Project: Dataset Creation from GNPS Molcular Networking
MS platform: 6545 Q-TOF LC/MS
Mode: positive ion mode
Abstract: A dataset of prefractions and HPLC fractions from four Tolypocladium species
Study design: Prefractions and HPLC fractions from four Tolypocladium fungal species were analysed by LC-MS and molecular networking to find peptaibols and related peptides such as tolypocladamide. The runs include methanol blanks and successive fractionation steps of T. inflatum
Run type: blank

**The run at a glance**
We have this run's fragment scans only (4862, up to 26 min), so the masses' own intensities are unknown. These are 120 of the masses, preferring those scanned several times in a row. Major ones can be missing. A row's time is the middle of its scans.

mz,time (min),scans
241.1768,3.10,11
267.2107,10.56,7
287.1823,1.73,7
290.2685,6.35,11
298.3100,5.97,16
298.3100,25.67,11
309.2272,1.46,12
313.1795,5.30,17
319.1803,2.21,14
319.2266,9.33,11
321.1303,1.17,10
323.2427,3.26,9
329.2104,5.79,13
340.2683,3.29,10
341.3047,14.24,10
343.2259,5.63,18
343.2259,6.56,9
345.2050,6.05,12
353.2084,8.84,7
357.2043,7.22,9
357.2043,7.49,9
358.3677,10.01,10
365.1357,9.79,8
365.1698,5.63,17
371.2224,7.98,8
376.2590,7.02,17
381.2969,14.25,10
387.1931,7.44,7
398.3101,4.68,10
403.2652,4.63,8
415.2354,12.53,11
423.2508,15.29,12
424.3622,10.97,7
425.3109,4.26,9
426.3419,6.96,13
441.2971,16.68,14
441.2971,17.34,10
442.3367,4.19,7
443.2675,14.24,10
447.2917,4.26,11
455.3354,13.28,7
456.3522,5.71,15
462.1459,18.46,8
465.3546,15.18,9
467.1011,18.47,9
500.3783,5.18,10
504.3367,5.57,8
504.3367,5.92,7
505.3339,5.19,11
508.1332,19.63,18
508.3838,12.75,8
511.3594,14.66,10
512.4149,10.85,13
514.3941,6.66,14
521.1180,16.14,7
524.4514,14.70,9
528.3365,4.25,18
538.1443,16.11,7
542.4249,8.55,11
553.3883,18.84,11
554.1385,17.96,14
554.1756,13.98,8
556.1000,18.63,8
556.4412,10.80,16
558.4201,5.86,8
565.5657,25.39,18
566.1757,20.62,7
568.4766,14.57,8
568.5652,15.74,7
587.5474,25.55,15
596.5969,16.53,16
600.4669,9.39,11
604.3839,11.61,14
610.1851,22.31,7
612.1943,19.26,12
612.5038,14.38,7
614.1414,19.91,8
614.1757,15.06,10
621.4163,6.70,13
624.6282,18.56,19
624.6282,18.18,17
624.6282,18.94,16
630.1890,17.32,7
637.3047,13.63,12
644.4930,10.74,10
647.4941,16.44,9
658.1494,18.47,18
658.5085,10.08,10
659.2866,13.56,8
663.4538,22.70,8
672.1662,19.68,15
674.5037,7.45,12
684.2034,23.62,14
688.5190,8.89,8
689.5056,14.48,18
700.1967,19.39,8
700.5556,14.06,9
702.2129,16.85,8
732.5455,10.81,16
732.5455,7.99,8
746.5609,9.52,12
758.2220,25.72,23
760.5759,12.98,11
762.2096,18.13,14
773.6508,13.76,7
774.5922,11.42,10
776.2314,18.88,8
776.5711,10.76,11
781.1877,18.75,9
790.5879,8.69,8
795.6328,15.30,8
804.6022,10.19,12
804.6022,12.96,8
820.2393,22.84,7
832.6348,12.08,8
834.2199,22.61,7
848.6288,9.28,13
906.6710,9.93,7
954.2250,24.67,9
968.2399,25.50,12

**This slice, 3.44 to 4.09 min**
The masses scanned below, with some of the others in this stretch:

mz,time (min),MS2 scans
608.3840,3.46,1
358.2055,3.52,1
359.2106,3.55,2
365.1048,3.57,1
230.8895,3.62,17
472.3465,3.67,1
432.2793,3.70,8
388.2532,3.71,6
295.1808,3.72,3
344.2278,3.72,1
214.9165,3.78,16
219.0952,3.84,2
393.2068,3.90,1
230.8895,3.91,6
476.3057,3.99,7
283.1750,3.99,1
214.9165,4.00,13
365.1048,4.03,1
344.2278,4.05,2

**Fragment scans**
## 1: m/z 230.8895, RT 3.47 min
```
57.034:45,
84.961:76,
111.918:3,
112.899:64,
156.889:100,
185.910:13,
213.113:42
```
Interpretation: Likely inorganic or metal-containing ion. A better scan would help confirm this.

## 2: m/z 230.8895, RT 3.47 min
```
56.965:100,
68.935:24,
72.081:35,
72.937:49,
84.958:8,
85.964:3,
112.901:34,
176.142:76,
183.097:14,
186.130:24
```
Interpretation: Likely inorganic or metal-containing ion. A better scan would help confirm this.

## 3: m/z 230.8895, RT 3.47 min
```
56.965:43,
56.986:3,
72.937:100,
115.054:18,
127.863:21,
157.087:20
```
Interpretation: Likely inorganic or metal-containing ion. A better scan would help confirm this.

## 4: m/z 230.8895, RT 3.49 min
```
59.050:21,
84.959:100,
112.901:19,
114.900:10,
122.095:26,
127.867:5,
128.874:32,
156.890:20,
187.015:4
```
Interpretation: Likely inorganic or metal-containing ion.

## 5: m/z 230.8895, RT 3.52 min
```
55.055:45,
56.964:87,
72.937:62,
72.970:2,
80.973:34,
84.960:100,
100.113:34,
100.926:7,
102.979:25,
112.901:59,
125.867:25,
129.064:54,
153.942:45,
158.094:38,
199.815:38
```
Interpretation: Likely inorganic or metal-containing ion.

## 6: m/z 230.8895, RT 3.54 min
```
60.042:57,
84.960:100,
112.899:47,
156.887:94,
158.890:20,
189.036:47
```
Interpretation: Likely inorganic or metal-containing ion. A better scan would help confirm this.

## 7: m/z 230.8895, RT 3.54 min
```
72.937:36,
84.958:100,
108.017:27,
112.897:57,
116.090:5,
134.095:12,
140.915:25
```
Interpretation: Likely inorganic or metal-containing ion.

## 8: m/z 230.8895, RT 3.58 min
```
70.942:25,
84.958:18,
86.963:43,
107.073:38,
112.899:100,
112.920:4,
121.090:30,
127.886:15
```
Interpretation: Likely inorganic or metal-containing ion.

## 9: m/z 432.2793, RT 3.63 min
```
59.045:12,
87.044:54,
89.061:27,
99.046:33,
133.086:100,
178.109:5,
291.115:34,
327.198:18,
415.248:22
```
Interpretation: Composition C18H42NO10+; not identified further.
Peak formulas, by exact mass:
  87.044 C4H7O2+
  133.086 C6H13O3+

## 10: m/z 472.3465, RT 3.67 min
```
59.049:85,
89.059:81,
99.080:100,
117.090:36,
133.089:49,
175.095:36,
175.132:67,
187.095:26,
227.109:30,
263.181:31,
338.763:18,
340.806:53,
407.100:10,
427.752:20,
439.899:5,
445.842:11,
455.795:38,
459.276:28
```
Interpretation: Low-mass fragments fit 89.059 C4H9O2+, 59.049 C3H7O+. Possible markers: 89.059 (polyethylene glycol unit).

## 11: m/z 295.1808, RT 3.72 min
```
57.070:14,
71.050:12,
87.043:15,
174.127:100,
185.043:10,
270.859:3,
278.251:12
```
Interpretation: Best ion formula, uncertain: C19H23N2O+.
Peak formulas, by exact mass:
  57.070 C4H9+
  71.050 C4H7O+
  174.127 C12H16N+
Chance of each structure for C19H22N2O [M+H]+:
  N-(1-benzylpiperidin-4-yl)benzamide, O=C(NC1CCN(Cc2ccccc2)CC1)c1ccccc1 16%
  N-[2-(4-pyrrolidin-1-ylphenyl)ethyl]benzamide, O=C(NCCc1ccc(N2CCCC2)cc1)c1ccccc1 4%
  other 80%

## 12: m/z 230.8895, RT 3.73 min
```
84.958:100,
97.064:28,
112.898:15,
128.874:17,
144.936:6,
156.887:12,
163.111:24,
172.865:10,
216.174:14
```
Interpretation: Likely inorganic or metal-containing ion.

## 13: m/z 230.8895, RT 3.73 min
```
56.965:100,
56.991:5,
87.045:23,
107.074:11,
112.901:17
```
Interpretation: Best ion formula, uncertain: C4HBrNaO5+. Some main peaks are unassigned, so the spectrum may be mixed.

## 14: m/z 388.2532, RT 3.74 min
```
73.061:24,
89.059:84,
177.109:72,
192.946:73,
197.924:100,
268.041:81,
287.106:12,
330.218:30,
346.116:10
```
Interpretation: Best ion formula, uncertain: C16H38NO9+. Some main peaks are unassigned, so the spectrum may be mixed.

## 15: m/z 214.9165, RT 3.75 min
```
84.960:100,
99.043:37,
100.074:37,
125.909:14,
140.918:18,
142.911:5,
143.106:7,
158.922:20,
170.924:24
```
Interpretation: Likely inorganic or metal-containing ion.

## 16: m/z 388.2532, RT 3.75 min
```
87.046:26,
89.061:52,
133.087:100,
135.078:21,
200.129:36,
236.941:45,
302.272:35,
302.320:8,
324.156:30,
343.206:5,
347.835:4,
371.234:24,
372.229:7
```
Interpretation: Composition C16H38NO9+; not identified further. A better scan would help confirm this.

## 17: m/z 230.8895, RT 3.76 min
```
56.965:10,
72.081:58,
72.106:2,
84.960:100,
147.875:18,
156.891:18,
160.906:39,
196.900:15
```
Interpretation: Likely inorganic or metal-containing ion.

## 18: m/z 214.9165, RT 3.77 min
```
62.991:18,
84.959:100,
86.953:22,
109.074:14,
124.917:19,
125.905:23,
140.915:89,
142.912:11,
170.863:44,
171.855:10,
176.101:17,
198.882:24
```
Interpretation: Likely inorganic or metal-containing ion.

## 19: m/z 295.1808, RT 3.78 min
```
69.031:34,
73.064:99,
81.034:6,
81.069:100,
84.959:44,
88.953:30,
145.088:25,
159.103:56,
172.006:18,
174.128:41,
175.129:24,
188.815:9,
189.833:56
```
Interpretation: C19H23N2O+; most likely C19H22N2O as [M+H]+. No structure assigned. A better scan would help confirm this.
Peak formulas, by exact mass:
  73.064 C4H9O+
  81.034 C5H5O+
  81.069 C6H9+
  145.088 C10H11N+•
  174.128 C12H16N+

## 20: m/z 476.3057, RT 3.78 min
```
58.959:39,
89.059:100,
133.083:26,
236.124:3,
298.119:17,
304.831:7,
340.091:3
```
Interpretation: Likely decaethylene glycol, OCCOCCOCCOCCOCCOCCOCCOCCOCCOCCO (C20H42O11, [M+NH4]+).
Peak formulas, by exact mass:
  89.059 C4H9O2+ (piece *CCOCCO)
Chance of each structure for C20H42O11 [M+NH4]+:
  decaethylene glycol, OCCOCCOCCOCCOCCOCCOCCOCCOCCOCCO 83%
  other 17%

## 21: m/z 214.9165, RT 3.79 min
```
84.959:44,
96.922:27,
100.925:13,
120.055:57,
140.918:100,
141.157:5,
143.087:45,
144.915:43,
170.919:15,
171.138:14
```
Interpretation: Likely inorganic or metal-containing ion.

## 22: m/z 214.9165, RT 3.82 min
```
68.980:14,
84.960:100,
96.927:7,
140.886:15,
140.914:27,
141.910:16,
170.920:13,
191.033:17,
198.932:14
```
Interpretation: Likely inorganic or metal-containing ion.

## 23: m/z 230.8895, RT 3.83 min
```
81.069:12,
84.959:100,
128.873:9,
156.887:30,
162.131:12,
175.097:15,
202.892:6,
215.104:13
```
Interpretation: Likely inorganic or metal-containing ion.

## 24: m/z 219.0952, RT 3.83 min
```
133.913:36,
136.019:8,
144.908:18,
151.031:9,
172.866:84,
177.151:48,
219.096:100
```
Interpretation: Best ion formula, uncertain: C12H15N2S+. A better scan would help confirm this. Some main peaks are unassigned, so the spectrum may be mixed.

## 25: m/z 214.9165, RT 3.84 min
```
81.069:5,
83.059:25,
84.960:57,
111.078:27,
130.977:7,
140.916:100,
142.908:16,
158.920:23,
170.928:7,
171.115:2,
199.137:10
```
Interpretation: Likely inorganic or metal-containing ion.

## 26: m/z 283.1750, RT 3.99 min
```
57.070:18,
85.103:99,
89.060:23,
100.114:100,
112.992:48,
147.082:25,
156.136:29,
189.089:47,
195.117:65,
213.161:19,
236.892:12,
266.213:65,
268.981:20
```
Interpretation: Low-mass fragments fit 89.060 C4H9O2+, 57.070 C4H9+. Possible markers: 89.060 (polyethylene glycol unit).

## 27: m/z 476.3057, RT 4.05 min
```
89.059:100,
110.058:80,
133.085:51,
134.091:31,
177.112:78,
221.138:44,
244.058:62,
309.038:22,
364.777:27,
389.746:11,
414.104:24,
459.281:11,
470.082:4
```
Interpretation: Likely decaethylene glycol, OCCOCCOCCOCCOCCOCCOCCOCCOCCOCCO (C20H42O11, [M+NH4]+).
Peak formulas, by exact mass:
  89.059 C4H9O2+ (piece *CCOCCO)
  133.085 C6H13O3+ (piece *CCOCCOCCO)
  177.112 C8H17O4+ (piece *CCOCCOCCOCCO)
  221.138 C10H21O5+ (piece *CCOCCOCCOCCOCCO)
  459.281 C20H43O11+ (loss of NH3)
Chance of each structure for C20H42O11 [M+NH4]+:
  decaethylene glycol, OCCOCCOCCOCCOCCOCCOCCOCCOCCOCCO 83%
  other 17%

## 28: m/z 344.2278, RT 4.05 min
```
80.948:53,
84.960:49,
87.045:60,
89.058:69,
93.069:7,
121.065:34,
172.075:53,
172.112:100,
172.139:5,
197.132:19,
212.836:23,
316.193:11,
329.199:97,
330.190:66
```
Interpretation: Best ion formula, uncertain: C14H34NO8+. Some main peaks are unassigned, so the spectrum may be mixed.

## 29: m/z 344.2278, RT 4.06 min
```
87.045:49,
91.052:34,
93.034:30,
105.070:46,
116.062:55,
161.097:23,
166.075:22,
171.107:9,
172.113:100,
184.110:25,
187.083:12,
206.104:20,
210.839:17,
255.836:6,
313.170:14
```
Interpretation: Low-mass fragments fit 105.070 C8H9+, 93.034 C6H5O+.

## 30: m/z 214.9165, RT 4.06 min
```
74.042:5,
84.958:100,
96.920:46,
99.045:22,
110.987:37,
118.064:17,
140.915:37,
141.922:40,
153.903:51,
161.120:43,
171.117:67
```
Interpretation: Likely inorganic or metal-containing ion.

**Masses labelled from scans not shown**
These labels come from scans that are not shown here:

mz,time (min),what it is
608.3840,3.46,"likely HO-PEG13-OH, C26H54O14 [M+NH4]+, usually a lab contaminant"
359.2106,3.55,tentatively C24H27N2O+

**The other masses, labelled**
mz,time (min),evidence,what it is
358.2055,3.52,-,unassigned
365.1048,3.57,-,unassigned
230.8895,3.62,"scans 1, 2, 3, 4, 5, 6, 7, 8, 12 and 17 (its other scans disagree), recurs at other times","probably an inorganic or metal-containing ion (perhaps background, or a peak's tail)"
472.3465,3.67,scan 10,unassigned
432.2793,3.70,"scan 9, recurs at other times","C18H42NO10+ (perhaps background, or a peak's tail)"
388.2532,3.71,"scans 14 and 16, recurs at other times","tentatively C16H38NO9+ (the spectrum may be mixed) (perhaps background, or a peak's tail)"
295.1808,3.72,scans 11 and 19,probably C19H22N2O [M+H]+
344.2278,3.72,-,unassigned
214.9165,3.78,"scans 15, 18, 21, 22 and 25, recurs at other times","probably an inorganic or metal-containing ion (perhaps background, or a peak's tail)"
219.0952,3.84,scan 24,tentatively C12H15N2S+ (the spectrum may be mixed)
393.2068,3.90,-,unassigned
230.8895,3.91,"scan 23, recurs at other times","probably an inorganic or metal-containing ion (perhaps background, or a peak's tail)"
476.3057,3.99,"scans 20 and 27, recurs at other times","likely decaethylene glycol, C20H42O11 [M+NH4]+, usually a lab contaminant (perhaps background, or a peak's tail)"
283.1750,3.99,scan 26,unassigned
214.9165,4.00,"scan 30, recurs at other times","probably an inorganic or metal-containing ion (perhaps background, or a peak's tail)"
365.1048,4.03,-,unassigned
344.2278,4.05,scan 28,tentatively C14H34NO8+ (the spectrum may be mixed)